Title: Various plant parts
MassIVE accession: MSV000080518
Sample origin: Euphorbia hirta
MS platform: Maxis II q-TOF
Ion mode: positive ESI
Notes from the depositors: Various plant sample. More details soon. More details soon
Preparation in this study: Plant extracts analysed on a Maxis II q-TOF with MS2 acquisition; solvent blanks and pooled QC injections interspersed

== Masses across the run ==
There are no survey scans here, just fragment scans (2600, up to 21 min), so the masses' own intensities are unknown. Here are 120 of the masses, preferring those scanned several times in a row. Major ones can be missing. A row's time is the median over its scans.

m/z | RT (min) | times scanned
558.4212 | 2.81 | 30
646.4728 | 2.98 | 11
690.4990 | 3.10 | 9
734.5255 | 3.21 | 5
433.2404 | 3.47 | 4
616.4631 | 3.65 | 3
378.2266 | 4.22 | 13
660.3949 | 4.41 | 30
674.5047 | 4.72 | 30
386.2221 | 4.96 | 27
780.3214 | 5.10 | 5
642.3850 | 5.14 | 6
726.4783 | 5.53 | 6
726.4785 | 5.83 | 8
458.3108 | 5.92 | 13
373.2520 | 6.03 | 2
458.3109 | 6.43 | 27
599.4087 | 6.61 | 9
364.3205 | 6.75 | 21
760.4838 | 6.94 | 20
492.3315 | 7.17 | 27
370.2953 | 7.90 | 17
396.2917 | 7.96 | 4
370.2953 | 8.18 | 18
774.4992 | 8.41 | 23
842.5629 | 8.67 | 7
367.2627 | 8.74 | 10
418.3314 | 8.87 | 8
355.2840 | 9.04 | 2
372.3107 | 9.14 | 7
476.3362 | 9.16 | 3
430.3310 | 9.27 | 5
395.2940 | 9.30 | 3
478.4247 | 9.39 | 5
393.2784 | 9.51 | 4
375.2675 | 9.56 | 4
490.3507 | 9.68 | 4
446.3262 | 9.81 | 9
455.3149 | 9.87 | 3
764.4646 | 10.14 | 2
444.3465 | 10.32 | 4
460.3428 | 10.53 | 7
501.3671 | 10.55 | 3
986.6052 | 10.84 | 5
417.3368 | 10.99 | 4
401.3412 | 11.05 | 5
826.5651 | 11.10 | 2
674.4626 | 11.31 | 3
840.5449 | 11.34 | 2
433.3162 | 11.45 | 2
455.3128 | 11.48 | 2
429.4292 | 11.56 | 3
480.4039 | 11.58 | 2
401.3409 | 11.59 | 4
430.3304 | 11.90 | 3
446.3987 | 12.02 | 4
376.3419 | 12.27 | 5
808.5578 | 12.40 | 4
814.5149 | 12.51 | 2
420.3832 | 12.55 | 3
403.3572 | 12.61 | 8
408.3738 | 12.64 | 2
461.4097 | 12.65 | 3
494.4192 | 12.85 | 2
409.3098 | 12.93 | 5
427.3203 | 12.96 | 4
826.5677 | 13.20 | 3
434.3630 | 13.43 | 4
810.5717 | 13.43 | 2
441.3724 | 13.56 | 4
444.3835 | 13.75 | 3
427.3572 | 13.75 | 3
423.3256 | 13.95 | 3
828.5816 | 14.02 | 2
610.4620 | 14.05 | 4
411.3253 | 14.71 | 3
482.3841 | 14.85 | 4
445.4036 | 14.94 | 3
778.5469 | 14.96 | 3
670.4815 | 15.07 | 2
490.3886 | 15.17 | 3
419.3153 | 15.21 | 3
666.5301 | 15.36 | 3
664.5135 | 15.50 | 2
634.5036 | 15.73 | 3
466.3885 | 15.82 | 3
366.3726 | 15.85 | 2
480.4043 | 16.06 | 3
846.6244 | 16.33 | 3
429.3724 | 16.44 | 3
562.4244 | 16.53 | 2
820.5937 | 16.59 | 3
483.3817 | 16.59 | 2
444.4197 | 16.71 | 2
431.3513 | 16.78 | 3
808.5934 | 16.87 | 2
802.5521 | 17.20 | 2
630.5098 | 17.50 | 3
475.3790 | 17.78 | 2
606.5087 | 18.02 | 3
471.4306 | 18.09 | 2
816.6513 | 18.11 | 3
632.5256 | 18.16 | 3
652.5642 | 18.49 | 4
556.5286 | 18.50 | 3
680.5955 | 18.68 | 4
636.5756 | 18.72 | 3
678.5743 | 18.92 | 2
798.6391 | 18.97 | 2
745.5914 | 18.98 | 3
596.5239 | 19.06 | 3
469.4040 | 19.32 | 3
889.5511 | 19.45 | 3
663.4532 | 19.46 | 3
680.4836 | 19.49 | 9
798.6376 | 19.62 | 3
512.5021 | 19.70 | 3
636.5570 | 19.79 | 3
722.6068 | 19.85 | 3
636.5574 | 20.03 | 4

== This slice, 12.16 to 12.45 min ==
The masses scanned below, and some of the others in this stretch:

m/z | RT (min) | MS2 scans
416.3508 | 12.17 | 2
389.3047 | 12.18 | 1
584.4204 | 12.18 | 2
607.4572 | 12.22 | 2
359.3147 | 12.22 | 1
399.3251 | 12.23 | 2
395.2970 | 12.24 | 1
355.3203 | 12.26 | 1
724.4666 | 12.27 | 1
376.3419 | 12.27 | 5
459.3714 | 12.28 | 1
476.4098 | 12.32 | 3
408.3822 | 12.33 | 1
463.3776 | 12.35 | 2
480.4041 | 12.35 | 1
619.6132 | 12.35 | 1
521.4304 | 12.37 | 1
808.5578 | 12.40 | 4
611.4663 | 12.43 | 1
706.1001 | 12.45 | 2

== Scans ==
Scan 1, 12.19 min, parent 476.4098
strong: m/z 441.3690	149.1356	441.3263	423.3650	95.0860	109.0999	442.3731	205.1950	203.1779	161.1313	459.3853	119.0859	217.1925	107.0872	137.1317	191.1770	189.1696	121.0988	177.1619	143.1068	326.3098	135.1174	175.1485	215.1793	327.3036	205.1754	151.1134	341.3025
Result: Tentative composition C30H54NO3+.

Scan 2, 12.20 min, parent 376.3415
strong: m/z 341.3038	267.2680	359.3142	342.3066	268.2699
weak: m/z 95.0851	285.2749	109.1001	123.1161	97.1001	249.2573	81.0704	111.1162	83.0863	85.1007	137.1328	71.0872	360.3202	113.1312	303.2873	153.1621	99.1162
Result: Likely the lipid MG 18:0 (C21H42O4, [M+NH4]+). (p = 0.75).
Peak assignments:
- m/z 81.0704 C6H9+
- m/z 85.1007 C6H13+
- m/z 95.0851 C7H11+
- m/z 97.1001 C7H13+
- m/z 109.1001 C8H13+
- m/z 111.1162 C8H15+
- m/z 249.2573 C18H33+
- m/z 267.2680 C18H35O+
- m/z 341.3038 C21H41O3+ (H2O + NH3 lost)
- m/z 359.3142 C21H43O4+ (NH3 lost)

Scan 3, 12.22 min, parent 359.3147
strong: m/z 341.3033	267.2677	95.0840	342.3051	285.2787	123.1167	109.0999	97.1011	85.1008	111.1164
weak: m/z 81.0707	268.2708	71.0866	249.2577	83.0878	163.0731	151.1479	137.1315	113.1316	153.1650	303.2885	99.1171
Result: Elutes with scan 2, and the two masses fit one molecule, C21H42O4, as [M+NH4]+ there and [M+H]+ here. C21H42O4, [M+H]+: MG 18:0 or an isomer (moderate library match). Branching and the place of the chain on the backbone are not determined.
Peak assignments:
- m/z 85.1008 C6H13+
- m/z 97.1011 C7H13+
- m/z 99.1171 C7H15+
- m/z 111.1164 C8H15+
- m/z 137.1315 C10H17+
- m/z 151.1479 C11H19+
- m/z 249.2577 C18H33+
- m/z 267.2677 C18H35O+ (C3H8O3 lost)
- m/z 285.2787 C18H37O2+ (C3H6O2 lost)
- m/z 341.3033 C21H41O3+ (H2O lost)

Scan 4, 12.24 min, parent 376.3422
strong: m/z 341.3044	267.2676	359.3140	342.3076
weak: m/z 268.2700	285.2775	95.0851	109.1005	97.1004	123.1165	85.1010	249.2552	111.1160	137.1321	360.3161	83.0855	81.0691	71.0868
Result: Likely formula C21H42O4 ([M+NH4]+, ion C21H46NO4+). (p = 0.97).
Peak assignments:
- m/z 85.1010 C6H13+
- m/z 95.0851 C7H11+
- m/z 97.1004 C7H13+
- m/z 109.1005 C8H13+
- m/z 267.2676 C18H35O+
- m/z 285.2775 C18H37O2+ (C3H9NO2 lost)
- m/z 341.3044 C21H41O3+ (H2O + NH3 lost)
- m/z 359.3140 C21H43O4+ (NH3 lost)

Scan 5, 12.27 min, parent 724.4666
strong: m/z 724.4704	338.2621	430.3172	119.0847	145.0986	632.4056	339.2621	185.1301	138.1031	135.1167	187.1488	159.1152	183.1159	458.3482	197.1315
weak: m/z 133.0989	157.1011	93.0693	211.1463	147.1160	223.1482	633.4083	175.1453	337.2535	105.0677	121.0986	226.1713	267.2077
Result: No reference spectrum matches. No confident formula. Low-mass fragments fit 157.1011 C12H13+, 147.1160 C11H15+, 119.0847 C9H11+, 93.0693 C7H9+.

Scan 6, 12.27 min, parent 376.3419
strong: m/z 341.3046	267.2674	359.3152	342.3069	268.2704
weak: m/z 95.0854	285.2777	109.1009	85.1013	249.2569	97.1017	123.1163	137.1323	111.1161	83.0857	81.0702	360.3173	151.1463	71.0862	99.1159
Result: Likely the lipid MG 18:0 (C21H42O4, [M+NH4]+). (p = 0.75).
Peak assignments:
- m/z 85.1013 C6H13+
- m/z 95.0854 C7H11+
- m/z 97.1017 C7H13+
- m/z 109.1009 C8H13+
- m/z 137.1323 C10H17+
- m/z 249.2569 C18H33+
- m/z 267.2674 C18H35O+
- m/z 285.2777 C18H37O2+ (C3H9NO2 lost)
- m/z 341.3046 C21H41O3+ (H2O + NH3 lost)
- m/z 359.3152 C21H43O4+ (NH3 lost)

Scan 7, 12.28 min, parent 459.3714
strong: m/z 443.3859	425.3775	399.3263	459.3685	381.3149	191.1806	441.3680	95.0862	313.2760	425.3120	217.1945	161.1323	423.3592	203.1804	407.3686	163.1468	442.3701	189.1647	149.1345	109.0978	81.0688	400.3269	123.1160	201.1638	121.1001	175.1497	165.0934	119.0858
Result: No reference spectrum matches. No confident formula. Low-mass fragments fit 119.0858 C9H11+.

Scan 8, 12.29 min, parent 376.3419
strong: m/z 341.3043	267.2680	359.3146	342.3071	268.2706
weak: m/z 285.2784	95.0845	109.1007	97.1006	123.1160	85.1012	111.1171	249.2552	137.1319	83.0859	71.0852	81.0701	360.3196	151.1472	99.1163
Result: Likely the lipid MG 18:0 (C21H42O4, [M+NH4]+). (p = 0.75).
Peak assignments:
- m/z 71.0852 C5H11+
- m/z 83.0859 C6H11+
- m/z 85.1012 C6H13+
- m/z 95.0845 C7H11+
- m/z 97.1006 C7H13+
- m/z 109.1007 C8H13+
- m/z 111.1171 C8H15+
- m/z 137.1319 C10H17+
- m/z 267.2680 C18H35O+
- m/z 285.2784 C18H37O2+ (C3H9NO2 lost)
- m/z 341.3043 C21H41O3+ (H2O + NH3 lost)
- m/z 359.3146 C21H43O4+ (NH3 lost)

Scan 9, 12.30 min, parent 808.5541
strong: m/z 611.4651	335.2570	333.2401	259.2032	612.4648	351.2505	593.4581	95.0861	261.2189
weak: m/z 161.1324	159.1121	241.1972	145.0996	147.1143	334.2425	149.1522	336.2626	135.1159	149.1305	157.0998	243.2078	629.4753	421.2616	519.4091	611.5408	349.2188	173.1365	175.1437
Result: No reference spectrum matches. No confident formula. Low-mass fragments fit 159.1121 C7H15N2O2+.

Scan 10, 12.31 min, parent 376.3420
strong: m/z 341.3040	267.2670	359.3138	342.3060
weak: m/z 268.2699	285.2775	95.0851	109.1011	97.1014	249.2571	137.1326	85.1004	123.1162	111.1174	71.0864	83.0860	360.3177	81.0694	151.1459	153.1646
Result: Likely the lipid MG 18:0 (C21H42O4, [M+NH4]+). (p = 0.75).
Peak assignments:
- m/z 85.1004 C6H13+
- m/z 95.0851 C7H11+
- m/z 97.1014 C7H13+
- m/z 109.1011 C8H13+
- m/z 137.1326 C10H17+
- m/z 249.2571 C18H33+
- m/z 267.2670 C18H35O+
- m/z 285.2775 C18H37O2+ (C3H9NO2 lost)
- m/z 341.3040 C21H41O3+ (H2O + NH3 lost)
- m/z 359.3138 C21H43O4+ (NH3 lost)

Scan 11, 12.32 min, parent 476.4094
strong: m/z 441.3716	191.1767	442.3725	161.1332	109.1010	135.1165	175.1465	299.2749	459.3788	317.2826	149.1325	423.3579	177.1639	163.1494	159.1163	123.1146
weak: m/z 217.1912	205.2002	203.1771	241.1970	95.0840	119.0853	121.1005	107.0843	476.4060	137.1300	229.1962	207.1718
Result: Likely formula C30H50O3 ([M+NH4]+, ion C30H54NO3+). A better scan would help confirm this. (p = 0.89).
Peak assignments:
- m/z 107.0843 C8H11+
- m/z 109.1010 C8H13+
- m/z 119.0853 C9H11+
- m/z 159.1163 C12H15+
- m/z 177.1639 C13H21+
- m/z 317.2826 C22H37O+ (C8H17NO2 lost)
- m/z 441.3716 C30H49O2+ (H2O + NH3 lost)
- m/z 476.4060 C30H54NO3+ (precursor)

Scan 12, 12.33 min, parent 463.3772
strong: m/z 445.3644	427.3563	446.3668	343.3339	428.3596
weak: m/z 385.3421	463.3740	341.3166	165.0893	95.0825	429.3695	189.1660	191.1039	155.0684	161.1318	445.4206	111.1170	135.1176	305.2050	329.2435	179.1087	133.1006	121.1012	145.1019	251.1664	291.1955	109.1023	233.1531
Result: Ion formula C29H51O4+; adduct and structure open. A better scan would help confirm this.

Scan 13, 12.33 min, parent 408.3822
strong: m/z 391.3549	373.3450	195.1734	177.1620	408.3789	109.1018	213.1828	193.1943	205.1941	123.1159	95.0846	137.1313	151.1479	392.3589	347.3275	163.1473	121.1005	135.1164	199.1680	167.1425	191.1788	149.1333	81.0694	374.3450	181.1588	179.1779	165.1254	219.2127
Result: Likely formula C26H46O2 ([M+NH4]+, ion C26H50NO2+). (p = 0.85).
Peak assignments:
- m/z 81.0694 C6H9+
- m/z 95.0846 C7H11+
- m/z 109.1018 C8H13+
- m/z 137.1313 C10H17+
- m/z 151.1479 C11H19+
- m/z 163.1473 C12H19+
- m/z 167.1425 C11H19O+
- m/z 181.1588 C12H21O+
- m/z 191.1788 C14H23+
- m/z 193.1943 C14H25+
- m/z 195.1734 C13H23O+
- m/z 199.1680 C12H23O2+
- m/z 205.1941 C15H25+
- m/z 373.3450 C26H45O+ (H2O + NH3 lost)
- m/z 391.3549 C26H47O2+ (NH3 lost)
- m/z 408.3789 C26H50NO2+ (precursor)

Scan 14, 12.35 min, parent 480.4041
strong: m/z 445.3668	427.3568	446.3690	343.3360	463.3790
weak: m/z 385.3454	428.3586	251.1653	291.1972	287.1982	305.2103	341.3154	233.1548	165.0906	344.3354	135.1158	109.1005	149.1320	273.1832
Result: Likely formula C29H50O4 ([M+NH4]+, ion C29H54NO4+). (p = 0.72).
Peak assignments:
- m/z 343.3360 C25H43+ (C4H11NO4 lost)
- m/z 385.3454 C27H45O+
- m/z 427.3568 C29H47O2+ (2 H2O + NH3 lost)
- m/z 445.3668 C29H49O3+ (H2O + NH3 lost)
- m/z 463.3790 C29H51O4+ (NH3 lost)

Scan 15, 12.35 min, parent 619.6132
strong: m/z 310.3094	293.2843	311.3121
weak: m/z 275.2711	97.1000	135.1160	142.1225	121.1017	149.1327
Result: Ion formula C40H79N2O2+; adduct and structure open. (p = 0.95).
Peak assignments:
- m/z 293.2843 C20H37O+
- m/z 310.3094 C20H40NO+

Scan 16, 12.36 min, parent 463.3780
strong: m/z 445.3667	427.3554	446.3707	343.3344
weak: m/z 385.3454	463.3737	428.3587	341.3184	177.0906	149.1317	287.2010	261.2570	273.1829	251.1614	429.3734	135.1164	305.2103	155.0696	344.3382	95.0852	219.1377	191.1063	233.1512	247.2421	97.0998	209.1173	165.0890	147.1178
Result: Appears at about the same time as scan 14, and the two masses fit one molecule, C29H50O4, as [M+NH4]+ there and [M+H]+ here. The ion is then C29H51O4+.
Structure candidates for C29H50O4 [M+H]+, most likely first:
- 0.10 CCC(CCC(C)C1CCC2C3COC(=O)C4CC(O)C(O)CC4(C)C3CCC12C)C(C)C
- 0.90 not listed
Peak assignments:
- m/z 177.0906 C11H13O2+
- m/z 341.3184 C25H41+ (C4H10O4 lost)
- m/z 343.3344 C25H43+ (C4H8O4 lost)
- m/z 385.3454 C27H45O+ (C2H6O3 lost)
- m/z 427.3554 C29H47O2+ (2 H2O lost)
- m/z 445.3667 C29H49O3+ (H2O lost)
- m/z 463.3737 C29H51O4+ (precursor)

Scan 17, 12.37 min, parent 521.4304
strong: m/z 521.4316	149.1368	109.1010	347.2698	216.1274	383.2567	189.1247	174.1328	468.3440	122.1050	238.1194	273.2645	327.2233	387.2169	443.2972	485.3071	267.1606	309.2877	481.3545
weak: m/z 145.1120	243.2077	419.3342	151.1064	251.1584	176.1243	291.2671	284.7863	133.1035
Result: Tentative composition C31H57N2O4+. Another ion of the same compound would help confirm this.

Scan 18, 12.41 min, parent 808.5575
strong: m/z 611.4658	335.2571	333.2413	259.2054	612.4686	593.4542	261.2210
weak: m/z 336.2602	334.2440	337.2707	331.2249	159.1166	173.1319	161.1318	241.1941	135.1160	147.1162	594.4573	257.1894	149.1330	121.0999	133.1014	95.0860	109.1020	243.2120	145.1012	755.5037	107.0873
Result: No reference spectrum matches. No confident formula. Low-mass fragments fit 173.1319 C13H17+, 159.1166 C12H15+.

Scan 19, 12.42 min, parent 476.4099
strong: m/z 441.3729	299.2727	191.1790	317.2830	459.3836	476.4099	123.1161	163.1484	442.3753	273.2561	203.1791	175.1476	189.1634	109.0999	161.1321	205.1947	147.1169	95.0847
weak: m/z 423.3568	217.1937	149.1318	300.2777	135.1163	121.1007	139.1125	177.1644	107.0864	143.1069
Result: Ion formula C30H54NO3+; adduct and structure open. (p = 0.98).
Peak assignments:
- m/z 95.0847 C7H11+
- m/z 143.1069 C8H15O2+
- m/z 147.1169 C11H15+
- m/z 163.1484 C12H19+
- m/z 175.1476 C13H19+
- m/z 189.1634 C14H21+
- m/z 191.1790 C14H23+
- m/z 203.1791 C15H23+
- m/z 205.1947 C15H25+
- m/z 217.1937 C16H25+
- m/z 273.2561 C20H33+
- m/z 299.2727 C22H35+ (C8H19NO3 lost)
- m/z 317.2830 C22H37O+ (C8H17NO2 lost)
- m/z 441.3729 C30H49O2+ (H2O + NH3 lost)
- m/z 459.3836 C30H51O3+ (NH3 lost)
- m/z 476.4099 C30H54NO3+ (precursor)

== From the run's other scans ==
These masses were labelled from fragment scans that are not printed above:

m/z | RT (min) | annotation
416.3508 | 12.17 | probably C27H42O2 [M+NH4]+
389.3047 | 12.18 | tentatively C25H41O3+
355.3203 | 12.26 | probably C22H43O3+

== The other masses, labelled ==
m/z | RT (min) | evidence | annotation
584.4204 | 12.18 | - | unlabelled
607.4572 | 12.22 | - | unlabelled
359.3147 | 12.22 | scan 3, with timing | probably [M+H]+ of the molecule that gives 376.3419 (likely MG 18:0)
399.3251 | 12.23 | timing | probably [M+H]+ of the molecule that gives 416.3508 (C27H42O2)
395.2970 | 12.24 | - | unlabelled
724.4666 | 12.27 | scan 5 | unlabelled
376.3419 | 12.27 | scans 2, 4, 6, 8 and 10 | likely MG 18:0, C21H42O4 [M+NH4]+
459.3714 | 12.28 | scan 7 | unlabelled
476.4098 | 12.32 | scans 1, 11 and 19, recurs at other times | probably C30H50O3 [M+NH4]+ (perhaps background, or a peak's tail)
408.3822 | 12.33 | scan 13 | probably C26H46O2 [M+NH4]+
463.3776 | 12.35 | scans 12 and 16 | probably C29H50O4 [M+H]+
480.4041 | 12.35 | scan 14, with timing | probably [M+NH4]+ of the molecule that gives 463.3776 (C29H50O4)
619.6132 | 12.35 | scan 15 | C40H79N2O2+
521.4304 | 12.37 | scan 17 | tentatively C31H57N2O4+
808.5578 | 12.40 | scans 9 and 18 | unlabelled
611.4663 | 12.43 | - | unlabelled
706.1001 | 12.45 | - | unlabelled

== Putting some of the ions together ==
- At 12.17 min, 2 masses probably come from one molecule, C27H42O2: 416.3508 [M+NH4]+ and 399.3251 [M+H]+.
- At 12.27 min, 2 masses probably come from one molecule, likely MG 18:0 (C21H42O4): 376.3419 [M+NH4]+ and 359.3147 [M+H]+.
- At 12.35 min, 2 masses probably come from one molecule, C29H50O4: 463.3776 [M+H]+ and 480.4041 [M+NH4]+.